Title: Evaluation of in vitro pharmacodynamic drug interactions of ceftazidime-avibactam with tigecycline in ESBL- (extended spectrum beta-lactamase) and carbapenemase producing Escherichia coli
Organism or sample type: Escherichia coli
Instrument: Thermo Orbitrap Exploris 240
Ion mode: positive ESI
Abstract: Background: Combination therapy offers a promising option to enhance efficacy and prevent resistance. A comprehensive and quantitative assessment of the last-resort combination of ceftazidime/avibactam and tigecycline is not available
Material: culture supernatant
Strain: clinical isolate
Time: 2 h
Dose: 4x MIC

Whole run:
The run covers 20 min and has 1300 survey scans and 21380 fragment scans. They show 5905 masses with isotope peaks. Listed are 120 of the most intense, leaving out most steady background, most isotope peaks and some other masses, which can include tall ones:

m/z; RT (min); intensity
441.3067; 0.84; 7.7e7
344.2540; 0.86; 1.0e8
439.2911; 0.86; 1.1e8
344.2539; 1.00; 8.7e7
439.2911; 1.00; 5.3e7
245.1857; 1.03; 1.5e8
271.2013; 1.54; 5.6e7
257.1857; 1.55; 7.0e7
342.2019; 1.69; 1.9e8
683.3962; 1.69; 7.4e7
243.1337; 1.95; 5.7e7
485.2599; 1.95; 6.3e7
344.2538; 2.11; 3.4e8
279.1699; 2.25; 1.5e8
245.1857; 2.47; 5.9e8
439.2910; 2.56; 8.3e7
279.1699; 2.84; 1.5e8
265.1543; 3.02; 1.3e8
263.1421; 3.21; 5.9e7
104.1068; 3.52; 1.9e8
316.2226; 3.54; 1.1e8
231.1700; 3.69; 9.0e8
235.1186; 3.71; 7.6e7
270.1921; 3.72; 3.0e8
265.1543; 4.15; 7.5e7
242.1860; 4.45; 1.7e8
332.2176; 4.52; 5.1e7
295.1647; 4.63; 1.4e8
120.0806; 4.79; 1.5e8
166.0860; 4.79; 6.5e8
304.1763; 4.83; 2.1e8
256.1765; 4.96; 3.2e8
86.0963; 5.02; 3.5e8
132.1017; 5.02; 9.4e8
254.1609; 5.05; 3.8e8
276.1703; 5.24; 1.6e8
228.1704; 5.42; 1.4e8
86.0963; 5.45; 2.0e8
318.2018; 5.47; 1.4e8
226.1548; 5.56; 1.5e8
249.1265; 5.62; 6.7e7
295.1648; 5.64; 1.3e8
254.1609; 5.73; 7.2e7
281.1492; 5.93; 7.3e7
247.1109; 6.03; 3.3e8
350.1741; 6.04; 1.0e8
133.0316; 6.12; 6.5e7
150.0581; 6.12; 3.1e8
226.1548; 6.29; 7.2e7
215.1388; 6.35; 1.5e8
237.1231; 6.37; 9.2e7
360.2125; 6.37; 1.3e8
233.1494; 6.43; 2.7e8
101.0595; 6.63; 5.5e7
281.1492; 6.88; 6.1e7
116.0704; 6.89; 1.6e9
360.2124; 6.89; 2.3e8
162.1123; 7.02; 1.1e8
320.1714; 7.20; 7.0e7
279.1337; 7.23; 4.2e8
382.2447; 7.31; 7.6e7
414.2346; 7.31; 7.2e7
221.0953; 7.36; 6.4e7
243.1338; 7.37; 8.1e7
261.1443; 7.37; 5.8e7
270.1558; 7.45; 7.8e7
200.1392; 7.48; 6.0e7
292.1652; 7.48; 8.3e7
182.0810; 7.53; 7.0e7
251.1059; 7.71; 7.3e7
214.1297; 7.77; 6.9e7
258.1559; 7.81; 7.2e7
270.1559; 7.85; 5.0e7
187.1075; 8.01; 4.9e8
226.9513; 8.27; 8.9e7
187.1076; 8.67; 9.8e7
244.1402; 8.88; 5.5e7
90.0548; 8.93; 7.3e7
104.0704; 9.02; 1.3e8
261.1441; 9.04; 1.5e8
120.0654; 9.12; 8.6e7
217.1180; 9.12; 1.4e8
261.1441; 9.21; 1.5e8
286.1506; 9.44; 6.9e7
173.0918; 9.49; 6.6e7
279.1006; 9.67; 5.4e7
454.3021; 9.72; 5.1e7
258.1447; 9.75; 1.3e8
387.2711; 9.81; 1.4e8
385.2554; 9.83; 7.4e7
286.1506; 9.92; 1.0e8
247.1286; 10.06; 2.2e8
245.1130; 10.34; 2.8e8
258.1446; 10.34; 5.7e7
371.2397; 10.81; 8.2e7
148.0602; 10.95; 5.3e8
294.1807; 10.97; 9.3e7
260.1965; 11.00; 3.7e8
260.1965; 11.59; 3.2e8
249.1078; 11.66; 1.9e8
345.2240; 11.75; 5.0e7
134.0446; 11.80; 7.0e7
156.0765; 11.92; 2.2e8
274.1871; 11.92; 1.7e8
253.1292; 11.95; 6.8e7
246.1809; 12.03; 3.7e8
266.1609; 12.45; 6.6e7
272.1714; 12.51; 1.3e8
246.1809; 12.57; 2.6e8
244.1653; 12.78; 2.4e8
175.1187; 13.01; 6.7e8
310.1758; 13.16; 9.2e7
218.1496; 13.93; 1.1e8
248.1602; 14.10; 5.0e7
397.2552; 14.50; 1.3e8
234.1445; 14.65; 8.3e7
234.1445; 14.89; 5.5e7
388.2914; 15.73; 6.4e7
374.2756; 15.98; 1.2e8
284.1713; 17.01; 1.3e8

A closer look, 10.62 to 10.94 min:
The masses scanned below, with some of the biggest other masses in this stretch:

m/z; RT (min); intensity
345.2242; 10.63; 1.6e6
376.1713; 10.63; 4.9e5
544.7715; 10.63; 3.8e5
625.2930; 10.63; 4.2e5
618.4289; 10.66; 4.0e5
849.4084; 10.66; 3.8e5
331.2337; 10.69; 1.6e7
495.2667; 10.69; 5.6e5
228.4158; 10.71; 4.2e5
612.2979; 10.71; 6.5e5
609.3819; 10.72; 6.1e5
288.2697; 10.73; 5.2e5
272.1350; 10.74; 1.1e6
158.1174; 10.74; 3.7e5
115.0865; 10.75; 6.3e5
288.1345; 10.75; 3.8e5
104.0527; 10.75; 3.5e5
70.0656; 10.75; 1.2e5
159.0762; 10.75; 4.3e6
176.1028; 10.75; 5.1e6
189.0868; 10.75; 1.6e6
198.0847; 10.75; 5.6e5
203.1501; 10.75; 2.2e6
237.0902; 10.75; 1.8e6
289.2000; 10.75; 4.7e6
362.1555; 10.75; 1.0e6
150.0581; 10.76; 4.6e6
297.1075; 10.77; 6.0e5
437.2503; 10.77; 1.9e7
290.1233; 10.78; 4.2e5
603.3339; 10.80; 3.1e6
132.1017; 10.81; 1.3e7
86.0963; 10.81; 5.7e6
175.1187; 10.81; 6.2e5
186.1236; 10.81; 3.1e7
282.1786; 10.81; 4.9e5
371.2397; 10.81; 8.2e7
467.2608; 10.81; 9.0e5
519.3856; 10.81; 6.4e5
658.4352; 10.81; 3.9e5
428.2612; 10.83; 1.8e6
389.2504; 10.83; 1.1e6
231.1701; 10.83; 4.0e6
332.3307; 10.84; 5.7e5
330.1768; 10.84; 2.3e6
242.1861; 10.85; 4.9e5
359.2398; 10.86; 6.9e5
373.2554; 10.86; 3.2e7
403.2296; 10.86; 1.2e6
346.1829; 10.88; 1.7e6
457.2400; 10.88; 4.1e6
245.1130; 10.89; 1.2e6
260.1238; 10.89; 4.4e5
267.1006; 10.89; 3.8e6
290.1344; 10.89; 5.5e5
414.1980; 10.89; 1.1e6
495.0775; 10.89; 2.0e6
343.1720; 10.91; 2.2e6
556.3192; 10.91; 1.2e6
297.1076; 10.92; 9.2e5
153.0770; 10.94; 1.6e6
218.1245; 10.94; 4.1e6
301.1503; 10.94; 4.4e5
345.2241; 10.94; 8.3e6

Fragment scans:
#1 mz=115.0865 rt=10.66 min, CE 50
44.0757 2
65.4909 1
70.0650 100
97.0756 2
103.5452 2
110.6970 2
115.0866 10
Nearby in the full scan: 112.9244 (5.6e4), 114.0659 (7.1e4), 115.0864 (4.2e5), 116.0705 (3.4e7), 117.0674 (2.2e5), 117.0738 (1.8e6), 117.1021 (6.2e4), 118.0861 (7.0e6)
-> The ion is C5H11N2O+. Class: Carboxylic acids and derivatives. Possibly formed in the source.
Annotated peaks: m/z 70.0650 C4H8N+; m/z 115.0866 C5H11N2O+ (precursor)

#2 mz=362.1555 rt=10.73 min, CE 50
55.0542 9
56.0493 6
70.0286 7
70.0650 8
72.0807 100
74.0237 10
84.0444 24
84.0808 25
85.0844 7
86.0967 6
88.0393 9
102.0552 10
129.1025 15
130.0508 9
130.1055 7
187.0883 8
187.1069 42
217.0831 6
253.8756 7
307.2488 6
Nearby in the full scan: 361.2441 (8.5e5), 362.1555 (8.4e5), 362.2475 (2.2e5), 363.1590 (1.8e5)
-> C14H24N3O8+; most likely C14H23N3O8 as [M+H]+. No structure assigned.
Ranked candidates for C14H23N3O8 [M+H]+: Val-Asp-Glu, CC(C)C(N)C(=O)NC(CC(=O)O)C(=O)NC(CCC(=O)O)C(=O)O: 16%; Asp-Val-Glu, CC(C)C(NC(=O)C(N)CC(=O)O)C(=O)NC(CCC(=O)O)C(=O)O: 9%; Val-Glu-Asp, CC(C)C(N)C(=O)NC(CCC(=O)O)C(=O)NC(CC(=O)O)C(=O)O: 5%; CC(C)C(NC(=O)CC(N)C(=O)O)C(=O)NC(CCC(=O)O)C(=O)O (in silico): 3%; other: 67%
Annotated peaks: m/z 55.0542 C4H7+; m/z 56.0493 C3H6N+; m/z 70.0286 C3H4NO+; m/z 70.0650 C4H8N+; m/z 72.0807 C4H10N+; m/z 74.0237 C2H4NO2+; m/z 84.0444 C4H6NO+; m/z 84.0808 C5H10N+; m/z 86.0967 C5H12N+; m/z 88.0393 C3H6NO2+; m/z 102.0552 C4H8NO2+; m/z 129.1025 C6H13N2O+; m/z 187.1069 C8H15N2O3+

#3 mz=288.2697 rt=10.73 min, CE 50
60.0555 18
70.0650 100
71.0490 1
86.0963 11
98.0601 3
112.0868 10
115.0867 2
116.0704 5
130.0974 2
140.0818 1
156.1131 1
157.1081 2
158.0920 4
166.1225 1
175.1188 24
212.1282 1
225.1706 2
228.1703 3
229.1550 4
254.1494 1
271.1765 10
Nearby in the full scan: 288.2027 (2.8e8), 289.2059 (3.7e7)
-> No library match. No formula scored well. By mass alone: 86.0963 C5H12N+, 70.0650 C4H8N+. The spectrum may be mixed.

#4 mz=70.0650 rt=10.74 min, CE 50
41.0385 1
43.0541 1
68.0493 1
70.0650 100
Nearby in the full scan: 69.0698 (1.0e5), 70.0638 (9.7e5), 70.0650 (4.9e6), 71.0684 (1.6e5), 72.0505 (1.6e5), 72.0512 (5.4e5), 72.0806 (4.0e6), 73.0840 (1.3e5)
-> The ion is C4H8N+. Possibly formed in the source.
Annotated peaks: m/z 41.0385 C3H5+; m/z 43.0541 C3H7+; m/z 70.0650 C4H8N+ (precursor)

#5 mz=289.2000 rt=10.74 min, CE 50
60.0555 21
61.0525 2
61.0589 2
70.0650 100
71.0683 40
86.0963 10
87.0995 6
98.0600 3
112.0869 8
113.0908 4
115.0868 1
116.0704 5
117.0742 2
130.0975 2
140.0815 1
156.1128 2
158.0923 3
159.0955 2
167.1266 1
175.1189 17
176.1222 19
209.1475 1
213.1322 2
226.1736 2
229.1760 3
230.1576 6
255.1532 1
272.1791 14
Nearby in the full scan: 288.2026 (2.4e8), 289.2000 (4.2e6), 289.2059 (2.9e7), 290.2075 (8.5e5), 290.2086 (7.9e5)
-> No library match. No formula scored well. By mass alone: 112.0869 C5H10N3+, 86.0963 C5H12N+, 70.0650 C4H8N+. The spectrum may be mixed.

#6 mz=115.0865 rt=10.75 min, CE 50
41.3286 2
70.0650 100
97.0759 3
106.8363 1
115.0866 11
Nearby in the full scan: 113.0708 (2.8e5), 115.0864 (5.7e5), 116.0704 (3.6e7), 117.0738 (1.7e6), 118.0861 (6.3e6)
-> The ion is C5H11N2O+. Possibly formed in the source.
Annotated peaks: m/z 70.0650 C4H8N+; m/z 115.0866 C5H11N2O+ (precursor)

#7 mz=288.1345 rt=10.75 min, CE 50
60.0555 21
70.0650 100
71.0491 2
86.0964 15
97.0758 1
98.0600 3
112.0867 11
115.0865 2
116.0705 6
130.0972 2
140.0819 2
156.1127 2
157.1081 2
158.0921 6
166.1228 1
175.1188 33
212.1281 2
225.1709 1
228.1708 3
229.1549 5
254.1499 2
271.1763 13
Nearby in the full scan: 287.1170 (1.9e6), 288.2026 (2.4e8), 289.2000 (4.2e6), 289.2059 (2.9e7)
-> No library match. No formula scored well. By mass alone: 116.0705 C5H10NO2+, 112.0867 C5H10N3+, 86.0964 C5H12N+, 70.0650 C4H8N+. The spectrum may be mixed.

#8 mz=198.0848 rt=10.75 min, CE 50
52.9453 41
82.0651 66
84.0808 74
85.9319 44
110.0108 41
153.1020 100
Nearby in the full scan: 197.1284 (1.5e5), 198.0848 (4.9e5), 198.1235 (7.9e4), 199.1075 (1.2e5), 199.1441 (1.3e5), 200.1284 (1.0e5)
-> The ion is C6H13N3NaO3+. This ion alone may not settle the call. Much of the strong signal is not assigned to this ion.

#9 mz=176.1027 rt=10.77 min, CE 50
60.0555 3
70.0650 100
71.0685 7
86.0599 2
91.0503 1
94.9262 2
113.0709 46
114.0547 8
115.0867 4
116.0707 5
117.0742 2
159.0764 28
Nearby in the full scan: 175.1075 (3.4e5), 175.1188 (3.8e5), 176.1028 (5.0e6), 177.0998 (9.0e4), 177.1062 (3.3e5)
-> Putatively Citrulline (C6H13N3O3, [M+H]+): N=C(O)NCCCC(N)C(=O)O. Compound class: Organic acids and derivatives > Carboxylic acids and derivatives.
Annotated peaks: m/z 70.0650 C4H8N+; m/z 86.0599 C4H8NO+; m/z 113.0709 C5H9N2O+; m/z 114.0547 C5H8NO2+; m/z 115.0867 C5H11N2O+; m/z 116.0707 C5H10NO2+ (piece *CCCC(N)C(=O)O); m/z 159.0764 C6H11N2O3+

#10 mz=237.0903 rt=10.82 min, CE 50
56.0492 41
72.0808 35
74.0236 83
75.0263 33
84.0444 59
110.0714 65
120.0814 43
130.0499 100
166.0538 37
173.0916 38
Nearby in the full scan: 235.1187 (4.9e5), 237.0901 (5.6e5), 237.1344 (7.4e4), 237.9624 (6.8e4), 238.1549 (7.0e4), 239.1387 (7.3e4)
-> C8H17N2O4S+; most likely C8H16N2O4S as [M+H]+. No structure assigned. Class: Carboxylic acids and derivatives.
Ranked candidates for C8H16N2O4S [M+H]+: 2-(2-aminopropanoylamino)-4-methylsulfinylbutanoic acid, CC(N)C(=O)NC(CCS(C)=O)C(=O)O: 28%; other: 72%
Annotated peaks: m/z 56.0492 C3H6N+; m/z 72.0808 C4H10N+; m/z 74.0236 C2H4NO2+; m/z 84.0444 C4H6NO+; m/z 120.0814 C8H10N+; m/z 130.0499 C5H8NO3+; m/z 166.0538 C5H12NO3S+; m/z 173.0916 C7H13N2O3+

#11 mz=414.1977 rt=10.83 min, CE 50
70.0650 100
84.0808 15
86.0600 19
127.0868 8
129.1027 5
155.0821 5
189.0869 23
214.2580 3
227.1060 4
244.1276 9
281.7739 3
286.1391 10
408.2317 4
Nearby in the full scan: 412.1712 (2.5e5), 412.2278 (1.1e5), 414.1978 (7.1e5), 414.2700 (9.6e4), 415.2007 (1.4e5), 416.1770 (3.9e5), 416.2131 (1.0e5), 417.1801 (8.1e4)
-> C17H28N5O7+; most likely C17H27N5O7 as [M+H]+. No structure assigned.
Annotated peaks: m/z 70.0650 C4H8N+; m/z 84.0808 C5H10N+; m/z 86.0600 C4H8NO+; m/z 127.0868 C6H11N2O+; m/z 129.1027 C6H13N2O+; m/z 155.0821 C7H11N2O2+; m/z 189.0869 C7H13N2O4+; m/z 286.1391 C12H20N3O5+

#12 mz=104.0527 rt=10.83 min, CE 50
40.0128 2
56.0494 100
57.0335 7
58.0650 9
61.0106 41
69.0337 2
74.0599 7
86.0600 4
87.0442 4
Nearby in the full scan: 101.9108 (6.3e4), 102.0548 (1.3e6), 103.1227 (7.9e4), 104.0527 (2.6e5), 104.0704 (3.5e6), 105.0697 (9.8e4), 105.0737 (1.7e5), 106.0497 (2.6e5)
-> The ion is C4H10NS+. Possibly formed in the source.
Annotated peaks: m/z 56.0494 C3H6N+; m/z 58.0650 C3H8N+; m/z 61.0106 C2H5S+

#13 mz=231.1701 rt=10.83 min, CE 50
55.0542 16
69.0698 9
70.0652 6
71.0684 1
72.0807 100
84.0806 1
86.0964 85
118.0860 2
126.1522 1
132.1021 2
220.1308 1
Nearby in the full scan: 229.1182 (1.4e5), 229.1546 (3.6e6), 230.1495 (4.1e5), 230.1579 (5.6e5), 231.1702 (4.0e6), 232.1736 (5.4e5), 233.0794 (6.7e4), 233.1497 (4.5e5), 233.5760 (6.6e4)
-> C11H22N2O3, seen as [M+H]+. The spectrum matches ValylIsoleucine, CCC(C)C(NC(=O)C(N)C(C)C)C(=O)O (MSI level 2). Regioisomers cannot be ruled out by MS2. (Organic acids and derivatives > Carboxylic acids and derivatives).
Annotated peaks: m/z 55.0542 C4H7+; m/z 70.0652 C4H8N+; m/z 72.0807 C4H10N+; m/z 84.0806 C5H10N+; m/z 86.0964 C5H12N+; m/z 132.1021 C6H14NO2+

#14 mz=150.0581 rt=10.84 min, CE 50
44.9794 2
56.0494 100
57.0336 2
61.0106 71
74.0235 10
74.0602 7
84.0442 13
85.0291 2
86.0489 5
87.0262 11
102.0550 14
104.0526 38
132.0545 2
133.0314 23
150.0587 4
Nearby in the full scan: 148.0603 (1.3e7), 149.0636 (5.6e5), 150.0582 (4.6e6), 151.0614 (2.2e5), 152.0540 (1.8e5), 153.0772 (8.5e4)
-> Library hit: Methionine; C5H11NO2S; [M+H]+; CSCCC(N)C(=O)O.
Annotated peaks: m/z 56.0494 C3H6N+; m/z 57.0336 C3H5O+; m/z 61.0106 C2H5S+; m/z 74.0235 C2H4NO2+; m/z 74.0602 C3H8NO+; m/z 84.0442 C4H6NO+; m/z 85.0291 C4H5O2+; m/z 87.0262 C4H7S+; m/z 102.0550 C4H8NO2+; m/z 104.0526 C4H10NS+; m/z 133.0314 C5H9O2S+; m/z 150.0587 C5H12NO2S+ (precursor)

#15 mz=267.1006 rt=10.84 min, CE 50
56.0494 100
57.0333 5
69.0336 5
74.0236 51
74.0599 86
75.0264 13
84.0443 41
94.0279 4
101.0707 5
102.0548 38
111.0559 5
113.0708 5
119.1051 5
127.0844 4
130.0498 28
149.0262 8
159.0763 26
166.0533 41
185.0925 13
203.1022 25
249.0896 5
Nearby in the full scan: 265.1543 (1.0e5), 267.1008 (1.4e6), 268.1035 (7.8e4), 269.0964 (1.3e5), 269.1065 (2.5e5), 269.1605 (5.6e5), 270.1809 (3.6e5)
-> C9H19N2O5S+; most likely C9H18N2O5S as [M+H]+. No structure assigned. Class: Carboxylic acids and derivatives.
Ranked candidates for C9H18N2O5S [M+H]+: CC(O)C(N)C(=O)NC(CCS(C)=O)C(=O)O: 31%; other: 69%
Annotated peaks: m/z 56.0494 C3H6N+; m/z 57.0333 C3H5O+; m/z 69.0336 C4H5O+; m/z 74.0236 C2H4NO2+; m/z 74.0599 C3H8NO+; m/z 84.0443 C4H6NO+; m/z 94.0279 C5H4NO+; m/z 101.0707 C4H9N2O+; m/z 102.0548 C4H8NO2+; m/z 111.0559 C5H7N2O+; m/z 113.0708 C5H9N2O+; m/z 130.0498 C5H8NO3+; m/z 149.0262 C5H9O3S+; m/z 159.0763 C6H11N2O3+; m/z 166.0533 C5H12NO3S+; m/z 185.0925 C8H13N2O3+; m/z 203.1022 C8H15N2O4+; m/z 249.0896 C9H17N2O4S+

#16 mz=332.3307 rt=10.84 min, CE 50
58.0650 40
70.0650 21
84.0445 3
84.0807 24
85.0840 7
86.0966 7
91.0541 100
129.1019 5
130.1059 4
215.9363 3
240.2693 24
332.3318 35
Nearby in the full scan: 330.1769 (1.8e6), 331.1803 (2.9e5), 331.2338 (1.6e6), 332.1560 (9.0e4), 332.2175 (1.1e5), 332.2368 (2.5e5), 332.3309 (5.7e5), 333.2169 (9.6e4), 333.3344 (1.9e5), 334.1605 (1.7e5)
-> [M]+ of C23H42N: Benzyl-dimethyl-tetradecylammonium, CCCCCCCCCCCCCC[N+](C)(C)Cc1ccccc1, or an isomer much like it. Class: Benzene and substituted derivatives.
Annotated peaks: m/z 58.0650 C3H8N+; m/z 70.0650 C4H8N+; m/z 84.0807 C5H10N+; m/z 86.0966 C5H12N+; m/z 91.0541 C7H7+; m/z 240.2693 C16H34N+; m/z 332.3318 C23H42N+ (precursor)

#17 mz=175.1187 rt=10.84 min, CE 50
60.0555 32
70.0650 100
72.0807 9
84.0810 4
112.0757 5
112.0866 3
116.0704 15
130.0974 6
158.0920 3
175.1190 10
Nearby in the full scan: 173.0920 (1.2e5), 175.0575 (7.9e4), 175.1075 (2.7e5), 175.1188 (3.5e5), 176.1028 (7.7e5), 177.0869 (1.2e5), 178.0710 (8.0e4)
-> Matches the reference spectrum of Arginine. Formula C6H14N4O2, ion [M+H]+, structure C(CCNC(=N)N)C(N)C(=O)O.
Annotated peaks: m/z 70.0650 C4H8N+; m/z 72.0807 C4H10N+; m/z 112.0866 C5H10N3+; m/z 116.0704 C5H10NO2+ (piece *CCCC(N)C(=O)O); m/z 130.0974 C5H12N3O+; m/z 158.0920 C6H12N3O2+; m/z 175.1190 C6H15N4O2+ (precursor)

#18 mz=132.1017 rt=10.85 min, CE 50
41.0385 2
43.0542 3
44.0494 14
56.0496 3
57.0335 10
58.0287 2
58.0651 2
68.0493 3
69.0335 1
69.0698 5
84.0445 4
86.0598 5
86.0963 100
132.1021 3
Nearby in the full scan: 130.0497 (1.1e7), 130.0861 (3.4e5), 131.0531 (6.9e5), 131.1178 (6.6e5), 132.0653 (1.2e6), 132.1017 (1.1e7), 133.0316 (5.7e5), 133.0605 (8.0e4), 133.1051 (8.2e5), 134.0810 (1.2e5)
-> Level 3: C6H13NO2 | [M+H]+ | Leucine or isomer | CC(C)CC(N)C(=O)O Could also be Norleucine (CCCCC(N)C(=O)O). Class: Carboxylic acids and derivatives.
Annotated peaks: m/z 41.0385 C3H5+; m/z 43.0542 C3H7+; m/z 44.0494 C2H6N+; m/z 69.0698 C5H9+; m/z 86.0963 C5H12N+; m/z 132.1021 C6H14NO2+ (precursor)

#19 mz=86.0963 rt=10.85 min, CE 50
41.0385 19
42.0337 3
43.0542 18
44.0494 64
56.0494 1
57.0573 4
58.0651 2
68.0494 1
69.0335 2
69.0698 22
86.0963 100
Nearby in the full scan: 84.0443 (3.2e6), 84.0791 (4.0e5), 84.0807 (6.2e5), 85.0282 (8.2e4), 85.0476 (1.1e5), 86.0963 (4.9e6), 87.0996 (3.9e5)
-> The ion is C5H12N+. Possibly formed in the source.
Annotated peaks: m/z 41.0385 C3H5+; m/z 42.0337 C2H4N+; m/z 43.0542 C3H7+; m/z 44.0494 C2H6N+; m/z 69.0698 C5H9+; m/z 86.0963 C5H12N+ (precursor)

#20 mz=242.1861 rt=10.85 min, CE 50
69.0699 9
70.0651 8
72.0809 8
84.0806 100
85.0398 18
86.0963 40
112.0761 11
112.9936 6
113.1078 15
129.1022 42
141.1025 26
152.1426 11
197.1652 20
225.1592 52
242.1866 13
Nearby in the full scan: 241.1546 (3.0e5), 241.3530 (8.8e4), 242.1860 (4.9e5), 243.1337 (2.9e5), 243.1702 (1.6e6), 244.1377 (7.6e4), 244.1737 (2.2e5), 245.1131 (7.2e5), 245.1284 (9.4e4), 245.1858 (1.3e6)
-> C12H24N3O2+; most likely C12H23N3O2 as [M+H]+. No structure assigned.
Ranked candidates for C12H23N3O2 [M+H]+: 3-(4-aminobutyl)-6-(2-methylpropyl)piperazine-2,5-dione, CC(C)CC1NC(=O)C(CCCCN)NC1=O: 24%; 3-(4-aminobutyl)-6-[(2S)-butan-2-yl]piperazine-2,5-dione, CCC(C)C1NC(=O)C(CCCCN)NC1=O (in silico): 4%; other: 72%
Annotated peaks: m/z 69.0699 C5H9+; m/z 70.0651 C4H8N+; m/z 72.0809 C4H10N+; m/z 84.0806 C5H10N+; m/z 85.0398 C3H5N2O+; m/z 86.0963 C5H12N+; m/z 112.0761 C6H10NO+; m/z 113.1078 C6H13N2+; m/z 129.1022 C6H13N2O+; m/z 141.1025 C7H13N2O+; m/z 152.1426 C10H18N+; m/z 197.1652 C11H21N2O+; m/z 225.1592 C12H21N2O2+; m/z 242.1866 C12H24N3O2+ (precursor)

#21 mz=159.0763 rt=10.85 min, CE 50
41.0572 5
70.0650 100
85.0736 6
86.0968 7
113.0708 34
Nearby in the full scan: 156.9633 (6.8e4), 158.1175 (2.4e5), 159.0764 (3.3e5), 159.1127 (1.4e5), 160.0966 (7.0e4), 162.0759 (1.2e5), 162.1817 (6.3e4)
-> Comes out with scan 9, and the two masses fit one molecule, C6H13N3O3, as [M+H]+ there and [M+H-NH3]+ here. That would make the ion C6H11N2O3+.
Annotated peaks: m/z 70.0650 C4H8N+; m/z 113.0708 C5H9N2O+

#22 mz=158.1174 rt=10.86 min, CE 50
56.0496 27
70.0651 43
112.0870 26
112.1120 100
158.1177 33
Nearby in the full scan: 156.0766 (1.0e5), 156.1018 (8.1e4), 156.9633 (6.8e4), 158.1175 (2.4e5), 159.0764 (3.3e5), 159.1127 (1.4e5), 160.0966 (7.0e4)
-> C8H16NO2+; most likely C8H15NO2 as [M+H]+. No structure assigned. Class: Carboxylic acids and derivatives.
Annotated peaks: m/z 56.0496 C3H6N+; m/z 70.0651 C4H8N+; m/z 112.1120 C7H14N+; m/z 158.1177 C8H16NO2+ (precursor)

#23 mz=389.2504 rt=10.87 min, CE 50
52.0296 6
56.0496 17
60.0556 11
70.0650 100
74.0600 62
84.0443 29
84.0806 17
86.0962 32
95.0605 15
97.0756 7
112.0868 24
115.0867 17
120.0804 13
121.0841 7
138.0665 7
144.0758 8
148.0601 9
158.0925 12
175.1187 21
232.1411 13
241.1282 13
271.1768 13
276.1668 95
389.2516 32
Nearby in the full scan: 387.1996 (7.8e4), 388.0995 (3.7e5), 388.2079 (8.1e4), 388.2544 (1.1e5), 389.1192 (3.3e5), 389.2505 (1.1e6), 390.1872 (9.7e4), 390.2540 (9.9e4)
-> The ion is C16H33N6O5+. Class: Polypeptides.
Annotated peaks: m/z 56.0496 C3H6N+; m/z 70.0650 C4H8N+; m/z 74.0600 C3H8NO+; m/z 84.0443 C4H6NO+; m/z 84.0806 C5H10N+; m/z 86.0962 C5H12N+; m/z 95.0605 C5H7N2+; m/z 97.0756 C5H9N2+; m/z 112.0868 C5H10N3+; m/z 115.0867 C5H11N2O+; m/z 120.0804 C8H10N+; m/z 138.0665 C6H8N3O+; m/z 144.0758 C5H10N3O2+; m/z 148.0601 C5H10NO4+; m/z 158.0925 C6H12N3O2+; m/z 175.1187 C6H15N4O2+; m/z 232.1411 C8H18N5O3+; m/z 271.1768 C12H23N4O3+; m/z 276.1668 C10H22N5O4+; m/z 389.2516 C16H33N6O5+ (precursor)

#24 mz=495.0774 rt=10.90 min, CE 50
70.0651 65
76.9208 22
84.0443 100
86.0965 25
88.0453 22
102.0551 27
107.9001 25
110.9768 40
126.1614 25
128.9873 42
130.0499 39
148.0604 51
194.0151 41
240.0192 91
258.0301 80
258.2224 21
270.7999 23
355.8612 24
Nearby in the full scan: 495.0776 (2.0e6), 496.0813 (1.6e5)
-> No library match. No formula scored well. By mass alone: 148.0604 C5H10NO4+, 130.0499 C5H8NO3+, 102.0551 C4H8NO2+, 86.0965 C5H12N+, 84.0443 C4H6NO+, 70.0651 C4H8N+.

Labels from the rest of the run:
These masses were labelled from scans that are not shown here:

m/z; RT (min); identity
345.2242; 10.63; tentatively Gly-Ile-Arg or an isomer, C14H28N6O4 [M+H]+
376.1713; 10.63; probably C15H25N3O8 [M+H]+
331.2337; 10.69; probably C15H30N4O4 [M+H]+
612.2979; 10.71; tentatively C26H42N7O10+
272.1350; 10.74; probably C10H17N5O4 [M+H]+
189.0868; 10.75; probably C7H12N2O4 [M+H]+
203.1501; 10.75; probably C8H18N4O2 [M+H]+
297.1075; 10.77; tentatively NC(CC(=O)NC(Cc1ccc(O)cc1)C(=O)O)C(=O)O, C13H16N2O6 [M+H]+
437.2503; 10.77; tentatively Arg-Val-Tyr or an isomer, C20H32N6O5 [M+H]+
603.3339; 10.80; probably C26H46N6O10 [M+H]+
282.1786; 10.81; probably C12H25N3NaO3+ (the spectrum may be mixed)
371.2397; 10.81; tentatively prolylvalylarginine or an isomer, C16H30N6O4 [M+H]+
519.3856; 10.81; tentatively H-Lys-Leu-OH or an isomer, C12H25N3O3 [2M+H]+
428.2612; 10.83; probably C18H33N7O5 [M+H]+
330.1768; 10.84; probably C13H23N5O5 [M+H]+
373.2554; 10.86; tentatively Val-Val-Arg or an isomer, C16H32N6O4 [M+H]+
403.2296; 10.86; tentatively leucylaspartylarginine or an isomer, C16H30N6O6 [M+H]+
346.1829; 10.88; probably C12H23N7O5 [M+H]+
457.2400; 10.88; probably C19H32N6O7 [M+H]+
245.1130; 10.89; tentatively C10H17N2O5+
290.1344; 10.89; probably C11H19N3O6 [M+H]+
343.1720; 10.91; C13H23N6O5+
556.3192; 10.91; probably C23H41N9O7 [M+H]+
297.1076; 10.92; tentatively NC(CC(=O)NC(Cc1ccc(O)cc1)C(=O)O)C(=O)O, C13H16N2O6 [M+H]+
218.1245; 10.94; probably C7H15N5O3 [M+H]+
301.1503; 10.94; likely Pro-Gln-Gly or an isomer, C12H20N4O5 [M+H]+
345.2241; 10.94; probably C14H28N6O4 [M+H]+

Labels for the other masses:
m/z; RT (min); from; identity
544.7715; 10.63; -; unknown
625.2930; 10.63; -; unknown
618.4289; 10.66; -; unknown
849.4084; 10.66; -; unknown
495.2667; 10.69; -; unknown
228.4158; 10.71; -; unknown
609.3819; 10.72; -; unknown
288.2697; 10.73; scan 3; unknown
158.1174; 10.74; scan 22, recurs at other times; probably C8H15NO2 [M+H]+ (perhaps background, or a peak's tail)
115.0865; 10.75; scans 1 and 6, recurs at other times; C5H11N2O+ (perhaps background, or a peak's tail)
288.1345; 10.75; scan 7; unknown
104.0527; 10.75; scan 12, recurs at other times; C4H10NS+ (perhaps background, or a peak's tail)
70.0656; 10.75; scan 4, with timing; C4H8N+, probably an in-source fragment of the molecule that gives 176.1028 (putatively Citrulline)
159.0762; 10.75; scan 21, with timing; probably [M+H-NH3]+ of the molecule that gives 176.1028 (putatively Citrulline)
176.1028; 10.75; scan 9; putatively Citrulline, C6H13N3O3 [M+H]+
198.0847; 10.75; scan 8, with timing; probably [M+Na]+ of the molecule that gives 176.1028 (putatively Citrulline)
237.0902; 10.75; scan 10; probably C8H16N2O4S [M+H]+
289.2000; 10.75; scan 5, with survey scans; probably an isotope peak of 288.2026
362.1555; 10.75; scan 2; probably C14H23N3O8 [M+H]+
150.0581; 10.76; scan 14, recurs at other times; putatively Methionine, C5H11NO2S [M+H]+ (perhaps background, or a peak's tail)
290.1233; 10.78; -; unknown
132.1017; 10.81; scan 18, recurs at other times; tentatively Leucine or an isomer, C6H13NO2 [M+H]+ (perhaps background, or a peak's tail)
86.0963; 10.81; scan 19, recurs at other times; C5H12N+ (perhaps background, or a peak's tail)
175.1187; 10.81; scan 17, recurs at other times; putatively Arginine, C6H14N4O2 [M+H]+ (perhaps background, or a peak's tail)
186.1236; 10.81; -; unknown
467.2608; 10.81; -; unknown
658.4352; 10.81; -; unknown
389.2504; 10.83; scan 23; C16H33N6O5+
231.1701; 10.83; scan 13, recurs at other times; putatively ValylIsoleucine or an isomer, C11H22N2O3 [M+H]+ (perhaps background, or a peak's tail)
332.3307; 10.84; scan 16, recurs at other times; Benzyl-dimethyl-tetradecylammonium or an isomer, C23H42N [M]+, usually a lab contaminant (perhaps background, or a peak's tail)
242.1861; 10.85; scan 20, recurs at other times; probably C12H23N3O2 [M+H]+ (perhaps background, or a peak's tail)
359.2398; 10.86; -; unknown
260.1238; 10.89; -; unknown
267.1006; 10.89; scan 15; probably C9H18N2O5S [M+H]+
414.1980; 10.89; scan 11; probably C17H27N5O7 [M+H]+
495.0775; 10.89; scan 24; unknown
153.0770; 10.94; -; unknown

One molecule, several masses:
- At 10.75 min, 4 masses probably come from one molecule, putatively Citrulline (C6H13N3O3): 176.1028 [M+H]+, 198.0847 [M+Na]+, 159.0762 [M+H-NH3]+ and 70.0656 fragment.